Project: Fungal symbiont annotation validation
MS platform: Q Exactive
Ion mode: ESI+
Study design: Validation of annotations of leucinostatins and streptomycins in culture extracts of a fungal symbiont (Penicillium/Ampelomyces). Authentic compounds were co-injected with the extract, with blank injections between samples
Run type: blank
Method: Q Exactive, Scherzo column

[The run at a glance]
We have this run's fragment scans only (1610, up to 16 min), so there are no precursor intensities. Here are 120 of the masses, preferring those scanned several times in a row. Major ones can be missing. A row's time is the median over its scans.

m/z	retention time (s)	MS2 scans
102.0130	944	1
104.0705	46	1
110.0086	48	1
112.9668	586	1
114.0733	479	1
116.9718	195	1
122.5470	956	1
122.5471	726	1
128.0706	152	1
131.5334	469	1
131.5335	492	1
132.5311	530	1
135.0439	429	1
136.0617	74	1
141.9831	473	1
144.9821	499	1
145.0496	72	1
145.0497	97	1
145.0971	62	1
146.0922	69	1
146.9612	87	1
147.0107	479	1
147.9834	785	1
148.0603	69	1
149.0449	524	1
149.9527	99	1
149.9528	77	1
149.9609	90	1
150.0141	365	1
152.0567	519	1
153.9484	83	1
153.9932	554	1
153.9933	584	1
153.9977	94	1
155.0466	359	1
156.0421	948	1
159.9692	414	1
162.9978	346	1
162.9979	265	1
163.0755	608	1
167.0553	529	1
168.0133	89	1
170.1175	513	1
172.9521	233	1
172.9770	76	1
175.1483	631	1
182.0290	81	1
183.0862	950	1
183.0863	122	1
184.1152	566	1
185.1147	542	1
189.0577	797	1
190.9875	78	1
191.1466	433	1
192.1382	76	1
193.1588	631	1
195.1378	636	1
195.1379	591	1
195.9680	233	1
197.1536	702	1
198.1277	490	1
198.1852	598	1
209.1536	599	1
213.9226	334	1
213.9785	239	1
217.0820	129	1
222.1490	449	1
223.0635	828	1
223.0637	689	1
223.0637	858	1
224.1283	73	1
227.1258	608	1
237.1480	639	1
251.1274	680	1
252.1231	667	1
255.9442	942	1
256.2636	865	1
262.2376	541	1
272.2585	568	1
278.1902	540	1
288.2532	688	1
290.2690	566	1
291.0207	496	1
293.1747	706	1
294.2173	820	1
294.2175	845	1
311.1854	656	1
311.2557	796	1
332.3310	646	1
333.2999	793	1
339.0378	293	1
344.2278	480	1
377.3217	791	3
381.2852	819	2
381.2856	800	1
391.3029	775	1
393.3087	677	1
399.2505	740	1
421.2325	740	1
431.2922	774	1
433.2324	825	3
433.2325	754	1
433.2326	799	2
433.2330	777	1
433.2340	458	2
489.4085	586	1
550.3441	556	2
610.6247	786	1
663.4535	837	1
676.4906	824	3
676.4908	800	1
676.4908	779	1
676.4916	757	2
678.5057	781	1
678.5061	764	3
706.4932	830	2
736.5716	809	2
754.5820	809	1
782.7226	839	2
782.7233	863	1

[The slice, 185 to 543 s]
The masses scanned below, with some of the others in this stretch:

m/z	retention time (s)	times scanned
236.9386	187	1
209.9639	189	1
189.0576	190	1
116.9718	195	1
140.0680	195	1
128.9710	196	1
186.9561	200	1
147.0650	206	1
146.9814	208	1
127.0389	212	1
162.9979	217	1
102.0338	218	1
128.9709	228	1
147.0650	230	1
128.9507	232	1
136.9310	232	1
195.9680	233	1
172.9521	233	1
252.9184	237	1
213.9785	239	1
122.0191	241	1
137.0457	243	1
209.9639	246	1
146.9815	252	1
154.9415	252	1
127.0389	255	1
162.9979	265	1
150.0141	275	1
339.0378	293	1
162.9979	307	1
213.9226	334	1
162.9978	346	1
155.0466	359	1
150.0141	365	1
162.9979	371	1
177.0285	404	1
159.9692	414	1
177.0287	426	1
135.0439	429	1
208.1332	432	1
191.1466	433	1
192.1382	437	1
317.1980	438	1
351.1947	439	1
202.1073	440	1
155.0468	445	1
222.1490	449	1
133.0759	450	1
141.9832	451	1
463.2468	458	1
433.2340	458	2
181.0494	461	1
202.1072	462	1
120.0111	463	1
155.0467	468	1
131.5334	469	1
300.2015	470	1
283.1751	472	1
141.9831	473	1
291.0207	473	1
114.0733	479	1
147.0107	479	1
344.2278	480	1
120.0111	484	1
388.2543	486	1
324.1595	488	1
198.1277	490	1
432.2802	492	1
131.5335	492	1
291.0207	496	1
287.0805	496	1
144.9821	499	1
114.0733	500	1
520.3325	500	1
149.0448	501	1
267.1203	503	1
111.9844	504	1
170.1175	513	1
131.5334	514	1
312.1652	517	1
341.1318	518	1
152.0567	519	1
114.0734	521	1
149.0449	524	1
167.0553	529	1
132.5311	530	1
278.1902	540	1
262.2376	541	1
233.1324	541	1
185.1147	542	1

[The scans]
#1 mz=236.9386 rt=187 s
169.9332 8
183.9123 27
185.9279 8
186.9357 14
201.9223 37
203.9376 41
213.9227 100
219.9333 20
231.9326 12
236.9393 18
Reads as inorganic or metal-containing ion. Estimated probability 0.80.

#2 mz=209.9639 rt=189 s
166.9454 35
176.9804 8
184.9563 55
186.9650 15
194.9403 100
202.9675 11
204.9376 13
Reads as inorganic or metal-containing ion. Estimated probability 0.80.

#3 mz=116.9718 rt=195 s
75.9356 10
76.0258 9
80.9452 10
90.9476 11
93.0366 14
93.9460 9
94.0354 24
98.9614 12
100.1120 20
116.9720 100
Losses from the precursor: H2O to 98.9614.

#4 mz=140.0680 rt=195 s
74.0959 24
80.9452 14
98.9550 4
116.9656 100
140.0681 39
Reads as inorganic or metal-containing ion. Estimated probability 0.80.

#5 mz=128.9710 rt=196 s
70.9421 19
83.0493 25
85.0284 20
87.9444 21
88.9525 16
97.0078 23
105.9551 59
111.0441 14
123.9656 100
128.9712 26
Unassigned.

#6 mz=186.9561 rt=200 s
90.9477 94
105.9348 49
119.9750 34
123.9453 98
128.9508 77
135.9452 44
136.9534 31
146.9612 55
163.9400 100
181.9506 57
Reads as inorganic or metal-containing ion. Estimated probability 0.80.

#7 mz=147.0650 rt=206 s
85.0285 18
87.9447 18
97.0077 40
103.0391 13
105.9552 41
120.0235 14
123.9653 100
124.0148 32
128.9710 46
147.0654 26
Tentative composition C6H11O4+. Much of the strong signal is not assigned to this ion.

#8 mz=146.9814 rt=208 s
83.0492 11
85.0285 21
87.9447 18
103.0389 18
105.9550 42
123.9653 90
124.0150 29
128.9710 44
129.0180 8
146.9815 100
Losses from the precursor: H2O to 128.9710.

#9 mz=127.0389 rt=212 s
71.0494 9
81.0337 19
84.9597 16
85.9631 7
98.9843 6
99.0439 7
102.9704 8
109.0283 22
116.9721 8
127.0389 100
Composition C6H7O3+; not identified further.

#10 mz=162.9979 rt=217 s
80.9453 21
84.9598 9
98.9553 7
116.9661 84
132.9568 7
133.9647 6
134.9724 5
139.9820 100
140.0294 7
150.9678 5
Reads as inorganic or metal-containing ion. Estimated probability 0.80.

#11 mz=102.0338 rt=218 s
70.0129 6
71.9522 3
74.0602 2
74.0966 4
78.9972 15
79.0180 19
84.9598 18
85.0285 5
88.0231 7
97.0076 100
No annotation.

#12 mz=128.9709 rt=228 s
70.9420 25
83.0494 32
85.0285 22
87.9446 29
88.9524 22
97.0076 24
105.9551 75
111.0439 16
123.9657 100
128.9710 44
No annotation.

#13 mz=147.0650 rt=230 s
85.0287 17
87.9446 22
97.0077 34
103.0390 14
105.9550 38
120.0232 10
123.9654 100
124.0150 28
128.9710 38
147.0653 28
Tentative composition C6H11O4+. Much of the strong signal is not assigned to this ion.

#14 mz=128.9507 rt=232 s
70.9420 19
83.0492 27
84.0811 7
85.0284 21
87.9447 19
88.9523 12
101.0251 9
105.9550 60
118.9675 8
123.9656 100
No confident match or formula.

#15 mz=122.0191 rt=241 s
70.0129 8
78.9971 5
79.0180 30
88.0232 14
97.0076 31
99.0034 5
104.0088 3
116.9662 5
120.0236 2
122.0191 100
Losses from the precursor: H2O to 104.0088.

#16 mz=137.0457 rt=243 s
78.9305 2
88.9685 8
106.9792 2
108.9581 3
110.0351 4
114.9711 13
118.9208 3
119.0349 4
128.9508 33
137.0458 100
Composition C5H5N4O+; not identified further.

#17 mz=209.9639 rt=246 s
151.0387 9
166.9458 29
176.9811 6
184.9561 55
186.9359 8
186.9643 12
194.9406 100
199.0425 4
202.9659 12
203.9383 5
Reads as inorganic or metal-containing ion. Estimated probability 0.80.

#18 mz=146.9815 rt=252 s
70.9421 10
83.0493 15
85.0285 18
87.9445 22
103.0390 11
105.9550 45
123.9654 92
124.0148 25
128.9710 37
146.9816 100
Losses from the precursor: H2O to 128.9710.

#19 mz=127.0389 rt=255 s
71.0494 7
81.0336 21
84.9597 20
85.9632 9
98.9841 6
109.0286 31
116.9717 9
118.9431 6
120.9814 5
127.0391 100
Composition C6H7O3+; not identified further.

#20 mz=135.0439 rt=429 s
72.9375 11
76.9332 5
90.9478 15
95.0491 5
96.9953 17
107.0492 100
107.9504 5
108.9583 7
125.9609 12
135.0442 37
Composition C8H7O2+; not identified further. Estimated probability 1.00.
Peaks: 135.0442 C8H7O2+ (precursor) | 107.0492 C7H7O+ (loss of CO)
Possible structures (probability): Mandelic acid, O=C(O)C(O)c1ccccc1 as [M+H-H2O]+ 0.09 | Phenoxyacetic acid, O=C(O)COc1ccccc1 as [M+H-H2O]+ 0.05 | 4-hydroxyphenylacetic acid, O=C(O)Cc1ccc(O)cc1 as [M+H-H2O]+ 0.04 | 2-Coumaranone, O=C1Cc2ccccc2O1 as [M+H]+ 0.04 | 3-Hydroxyphenylacetic acid, O=C(O)Cc1cccc(O)c1 as [M+H-H2O]+ 0.03 | something else 0.75

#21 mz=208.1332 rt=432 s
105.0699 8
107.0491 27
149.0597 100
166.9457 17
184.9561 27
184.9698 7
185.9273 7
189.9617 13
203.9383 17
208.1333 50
Composition C12H18NO2+; not identified further. Estimated probability 0.99.
Peaks: 208.1333 C12H18NO2+ (precursor) | 149.0597 C9H9O2+ (loss of C3H9N) | 107.0491 C7H7O+ | 105.0699 C8H9+
Possible structures (probability): C[N+](C)(C)Cc1ccc(CC(=O)O)cc1 as [M]+ (in silico) 0.10 | Phenylalanine betaine, C[N+](C)(C)C(Cc1ccccc1)C(=O)[O-] as [M]+ 0.05 | something else 0.85

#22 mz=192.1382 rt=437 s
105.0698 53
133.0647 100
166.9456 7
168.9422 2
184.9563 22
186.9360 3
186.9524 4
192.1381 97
Composition C12H18NO+; not identified further. Estimated probability 1.00.
Peaks: 192.1381 C12H18NO+ (precursor) | 133.0647 C9H9O+ (loss of C3H9N) | 105.0698 C8H9+ (loss of C4H9NO)
Possible structures for C12H18NO [M]+ (probability): (4-acetylphenyl)methyl-trimethylazanium, CC(=O)c1ccc(C[N+](C)(C)C)cc1 0.41 | something else 0.59

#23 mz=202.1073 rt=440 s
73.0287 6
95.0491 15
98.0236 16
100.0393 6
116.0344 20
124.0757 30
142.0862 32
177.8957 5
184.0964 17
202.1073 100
Composition C9H16NO4+; not identified further. Estimated probability 1.00. Likely class: Organooxygen compounds.
Peaks: 202.1073 C9H16NO4+ (precursor) | 184.0964 C9H14NO3+ (loss of H2O) | 142.0862 C7H12NO2+ (loss of C2H4O2) | 124.0757 C7H10NO+ (loss of C2H6O3) | 116.0344 C4H6NO3+ (loss of C5H10O) | 100.0393 C4H6NO2+ | 98.0236 C4H4NO2+ | 95.0491 C6H7O+ | 73.0287 C3H5O2+

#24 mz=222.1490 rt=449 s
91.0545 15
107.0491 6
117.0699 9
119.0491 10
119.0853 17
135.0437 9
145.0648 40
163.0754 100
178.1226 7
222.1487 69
Composition C13H20NO2+; not identified further. Estimated probability 1.00.
Peaks: 222.1487 C13H20NO2+ (precursor) | 178.1226 C11H16NO+ (loss of C2H4O) | 163.0754 C10H11O2+ (loss of C3H9N) | 145.0648 C10H9O+ | 135.0437 C8H7O2+ (loss of C5H13N) | 119.0853 C9H11+ | 119.0491 C8H7O+ | 117.0699 C9H9+ | 107.0491 C7H7O+ | 91.0545 C7H7+

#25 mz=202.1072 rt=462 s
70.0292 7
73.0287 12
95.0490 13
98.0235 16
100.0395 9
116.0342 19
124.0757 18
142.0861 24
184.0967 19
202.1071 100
Composition C9H16NO4+; not identified further. Estimated probability 1.00. Likely class: Organooxygen compounds.
Peaks: 202.1071 C9H16NO4+ (precursor) | 184.0967 C9H14NO3+ (loss of H2O) | 142.0861 C7H12NO2+ (loss of C2H4O2) | 124.0757 C7H10NO+ (loss of C2H6O3) | 116.0342 C4H6NO3+ (loss of C5H10O) | 100.0395 C4H6NO2+ | 98.0235 C4H4NO2+ | 95.0490 C6H7O+ | 73.0287 C3H5O2+ | 70.0292 C3H4NO+

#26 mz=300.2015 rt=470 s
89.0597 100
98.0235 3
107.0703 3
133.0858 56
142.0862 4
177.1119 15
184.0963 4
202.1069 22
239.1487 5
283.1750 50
Composition C12H30NO7+; not identified further. Estimated probability 1.00. Likely class: Organooxygen compounds.
Peaks: 283.1750 C12H27O7+ (loss of NH3) | 239.1487 C10H23O6+ (loss of C2H7NO) | 202.1069 C9H16NO4+ | 133.0858 C6H13O3+ | 89.0597 C4H9O2+

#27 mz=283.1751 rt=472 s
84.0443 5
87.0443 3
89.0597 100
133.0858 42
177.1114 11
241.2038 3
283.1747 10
[M+H]+ of C12H26O7, probably Hexaethylene glycol, OCCOCCOCCOCCOCCOCCO. Estimated probability 0.83. Likely class: Organooxygen compounds.
Peaks: 283.1747 C12H27O7+ (precursor) | 177.1114 C8H17O4+ | 133.0858 C6H13O3+ | 89.0597 C4H9O2+
Possible structures for C12H26O7 [M+H]+ (probability): Hexaethylene glycol, OCCOCCOCCOCCOCCOCCO 0.83 | something else 0.17

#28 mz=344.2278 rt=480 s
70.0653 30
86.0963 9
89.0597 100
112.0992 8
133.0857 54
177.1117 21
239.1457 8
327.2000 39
Composition C14H34NO8+; not identified further. Estimated probability 1.00. Likely class: Organooxygen compounds.
Peaks: 177.1117 C8H17O4+ | 133.0857 C6H13O3+ | 89.0597 C4H9O2+

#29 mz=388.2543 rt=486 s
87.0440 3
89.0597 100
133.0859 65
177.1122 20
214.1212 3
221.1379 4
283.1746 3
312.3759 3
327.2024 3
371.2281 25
Best structure, with high confidence: Octaethylene glycol, OCCOCCOCCOCCOCCOCCOCCOCCO (C16H34O9, [M+NH4]+). Estimated probability 0.91. Likely class: Organooxygen compounds.
Peaks: 371.2281 C16H35O9+ (loss of NH3) | 177.1122 C8H17O4+ | 133.0859 C6H13O3+ | 89.0597 C4H9O2+
Possible structures for C16H34O9 [M+NH4]+ (probability): Octaethylene glycol, OCCOCCOCCOCCOCCOCCOCCOCCO 0.91 | something else 0.09

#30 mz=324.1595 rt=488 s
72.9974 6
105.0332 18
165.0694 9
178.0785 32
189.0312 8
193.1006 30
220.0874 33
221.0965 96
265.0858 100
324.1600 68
Composition C20H22NO3+; not identified further. Estimated probability 1.00.
Peaks: 324.1600 C20H22NO3+ (precursor) | 265.0858 C17H13O3+ (loss of C3H9N) | 221.0965 C16H13O+ | 220.0874 C16H12O+• | 193.1006 C15H13+ | 178.0785 C14H10+• | 165.0694 C13H9+ | 105.0332 C7H5O+

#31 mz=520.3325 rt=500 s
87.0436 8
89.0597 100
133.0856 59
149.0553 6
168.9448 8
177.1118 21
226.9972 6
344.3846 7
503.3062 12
[M+NH4]+, C22H46O12, OCCOCCOCCOCCOCCOCCOCCOCCOCCOCCOCCO, undecaethylene glycol [level 2] Isomers are not excluded. Class: Organic oxygen compounds / Organooxygen compounds.
Peaks: 503.3062 C22H47O12+ (loss of NH3) | 177.1118 C8H17O4+ | 133.0856 C6H13O3+ | 89.0597 C4H9O2+ | 87.0436 C4H7O2+

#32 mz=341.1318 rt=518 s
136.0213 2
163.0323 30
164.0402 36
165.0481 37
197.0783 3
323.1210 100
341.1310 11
Tentative composition C19H21N2O2S+. Estimated probability 0.56.
Peaks: 341.1310 C19H21N2O2S+ (precursor) | 323.1210 C19H19N2OS+ (loss of H2O) | 165.0481 C8H9N2S+ | 164.0402 C8H8N2S+• | 163.0323 C8H7N2S+

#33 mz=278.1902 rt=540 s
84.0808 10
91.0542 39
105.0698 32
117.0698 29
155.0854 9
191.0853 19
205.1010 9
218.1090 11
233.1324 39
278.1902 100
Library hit: Amitriptyline; C20H23N; [M+H]+; CN(C)CCC=C1c2ccccc2CCc2ccccc21. Regioisomers cannot be ruled out by MS2. Belongs to Benzenoids > Dibenzocycloheptenes.
Peaks: 278.1902 C20H24N+ (precursor) | 233.1324 C18H17+ (loss of C2H7N) | 218.1090 C17H14+• | 205.1010 C16H13+ (loss of C4H11N) | 191.0853 C15H11+ (loss of C5H13N) | 155.0854 C12H11+ | 117.0698 C9H9+ | 105.0698 C8H9+ | 91.0542 C7H7+ benzyl/tropylium | 84.0808 C5H10N+

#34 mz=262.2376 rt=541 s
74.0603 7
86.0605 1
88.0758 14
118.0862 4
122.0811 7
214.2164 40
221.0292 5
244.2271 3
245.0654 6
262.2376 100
Composition C14H32NO3+; not identified further. Estimated probability 0.98.
Peaks: 262.2376 C14H32NO3+ (precursor) | 244.2271 C14H30NO2+ (loss of H2O) | 214.2164 C13H28NO+ (loss of CH4O2) | 122.0811 C4H12NO3+ | 118.0862 C5H12NO2+ | 88.0758 C4H10NO+ | 74.0603 C3H8NO+

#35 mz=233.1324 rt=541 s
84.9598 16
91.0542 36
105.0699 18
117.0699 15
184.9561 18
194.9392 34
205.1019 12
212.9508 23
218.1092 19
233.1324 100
Composition C18H17+; not identified further. Estimated probability 0.97.
Peaks: 233.1324 C18H17+ (precursor) | 218.1092 C17H14+• | 205.1019 C16H13+ (loss of C2H4) | 117.0699 C9H9+ | 105.0699 C8H9+ | 91.0542 C7H7+

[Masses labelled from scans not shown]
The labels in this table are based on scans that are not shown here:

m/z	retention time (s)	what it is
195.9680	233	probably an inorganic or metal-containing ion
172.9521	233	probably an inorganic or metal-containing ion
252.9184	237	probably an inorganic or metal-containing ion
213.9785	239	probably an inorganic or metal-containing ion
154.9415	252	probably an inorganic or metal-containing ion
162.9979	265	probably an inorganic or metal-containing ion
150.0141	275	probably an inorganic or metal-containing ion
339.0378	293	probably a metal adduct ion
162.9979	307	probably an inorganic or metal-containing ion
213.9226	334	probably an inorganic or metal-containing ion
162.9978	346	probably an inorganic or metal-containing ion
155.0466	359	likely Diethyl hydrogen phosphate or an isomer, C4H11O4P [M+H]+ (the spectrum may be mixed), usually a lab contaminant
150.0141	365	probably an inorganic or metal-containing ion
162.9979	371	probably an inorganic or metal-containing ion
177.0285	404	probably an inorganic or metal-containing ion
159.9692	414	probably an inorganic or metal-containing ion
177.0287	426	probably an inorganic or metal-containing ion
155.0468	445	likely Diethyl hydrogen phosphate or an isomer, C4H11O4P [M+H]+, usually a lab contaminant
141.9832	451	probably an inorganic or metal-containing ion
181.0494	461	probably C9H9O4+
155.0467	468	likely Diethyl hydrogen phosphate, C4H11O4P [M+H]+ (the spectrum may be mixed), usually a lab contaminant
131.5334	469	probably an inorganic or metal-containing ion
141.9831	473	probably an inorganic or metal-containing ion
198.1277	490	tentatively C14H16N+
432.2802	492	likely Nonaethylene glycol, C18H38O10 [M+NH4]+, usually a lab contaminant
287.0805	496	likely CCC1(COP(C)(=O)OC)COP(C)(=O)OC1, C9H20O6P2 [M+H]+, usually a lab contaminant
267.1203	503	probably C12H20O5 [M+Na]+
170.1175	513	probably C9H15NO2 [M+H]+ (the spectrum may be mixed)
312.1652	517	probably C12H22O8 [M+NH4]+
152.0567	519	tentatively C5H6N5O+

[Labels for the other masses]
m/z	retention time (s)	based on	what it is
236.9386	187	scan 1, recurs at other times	probably an inorganic or metal-containing ion (perhaps background, or a peak's tail)
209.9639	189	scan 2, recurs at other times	probably an inorganic or metal-containing ion (perhaps background, or a peak's tail)
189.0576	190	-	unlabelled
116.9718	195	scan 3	unlabelled
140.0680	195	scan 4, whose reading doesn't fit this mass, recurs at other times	unlabelled (perhaps background, or a peak's tail)
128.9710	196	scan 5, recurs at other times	unlabelled (perhaps background, or a peak's tail)
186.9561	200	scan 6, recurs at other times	probably an inorganic or metal-containing ion (perhaps background, or a peak's tail)
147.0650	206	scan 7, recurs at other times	tentatively C6H11O4+ (the spectrum may be mixed) (perhaps background, or a peak's tail)
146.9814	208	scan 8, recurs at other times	unlabelled (perhaps background, or a peak's tail)
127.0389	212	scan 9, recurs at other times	probably C6H7O3+ (perhaps background, or a peak's tail)
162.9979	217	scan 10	probably an inorganic or metal-containing ion
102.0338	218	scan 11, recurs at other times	unlabelled (perhaps background, or a peak's tail)
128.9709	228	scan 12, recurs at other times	unlabelled (perhaps background, or a peak's tail)
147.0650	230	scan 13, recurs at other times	tentatively C6H11O4+ (the spectrum may be mixed) (perhaps background, or a peak's tail)
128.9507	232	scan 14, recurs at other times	unlabelled (perhaps background, or a peak's tail)
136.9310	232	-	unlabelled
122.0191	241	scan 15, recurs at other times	unlabelled (perhaps background, or a peak's tail)
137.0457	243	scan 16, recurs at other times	probably C5H5N4O+ (perhaps background, or a peak's tail)
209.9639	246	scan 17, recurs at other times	probably an inorganic or metal-containing ion (perhaps background, or a peak's tail)
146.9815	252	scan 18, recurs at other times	unlabelled (perhaps background, or a peak's tail)
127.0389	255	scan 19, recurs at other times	probably C6H7O3+ (perhaps background, or a peak's tail)
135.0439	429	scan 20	C8H7O2+
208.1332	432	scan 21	C12H18NO2+
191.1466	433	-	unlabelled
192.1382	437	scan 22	C12H18NO+
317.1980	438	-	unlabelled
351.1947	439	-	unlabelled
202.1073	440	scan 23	C9H16NO4+
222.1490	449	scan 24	C13H20NO2+
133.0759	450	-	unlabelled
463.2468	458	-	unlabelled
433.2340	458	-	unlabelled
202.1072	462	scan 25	C9H16NO4+
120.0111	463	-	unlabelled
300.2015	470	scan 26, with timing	probably [M+NH4]+ of the molecule that gives 283.1751 (likely Hexaethylene glycol), usually a lab contaminant
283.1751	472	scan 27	likely Hexaethylene glycol, C12H26O7 [M+H]+, usually a lab contaminant
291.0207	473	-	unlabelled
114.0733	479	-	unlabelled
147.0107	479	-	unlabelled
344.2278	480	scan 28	C14H34NO8+
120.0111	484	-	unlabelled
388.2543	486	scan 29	Octaethylene glycol, C16H34O9 [M+NH4]+, usually a lab contaminant
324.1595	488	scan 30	C20H22NO3+
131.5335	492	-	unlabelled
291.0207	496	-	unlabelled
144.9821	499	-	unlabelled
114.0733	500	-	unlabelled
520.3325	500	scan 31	putatively undecaethylene glycol, C22H46O12 [M+NH4]+, usually a lab contaminant
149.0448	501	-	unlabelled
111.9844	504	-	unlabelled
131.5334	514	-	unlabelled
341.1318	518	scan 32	tentatively C19H21N2O2S+
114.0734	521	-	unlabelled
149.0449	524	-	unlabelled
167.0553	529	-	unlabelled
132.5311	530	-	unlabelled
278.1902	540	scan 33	putatively Amitriptyline, C20H23N [M+H]+
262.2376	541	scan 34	C14H32NO3+
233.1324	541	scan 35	C18H17+
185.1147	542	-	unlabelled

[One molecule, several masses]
- At 472 s, 2 masses probably come from one molecule, likely Hexaethylene glycol (C12H26O7), usually a lab contaminant: 283.1751 [M+H]+ and 300.2015 [M+NH4]+.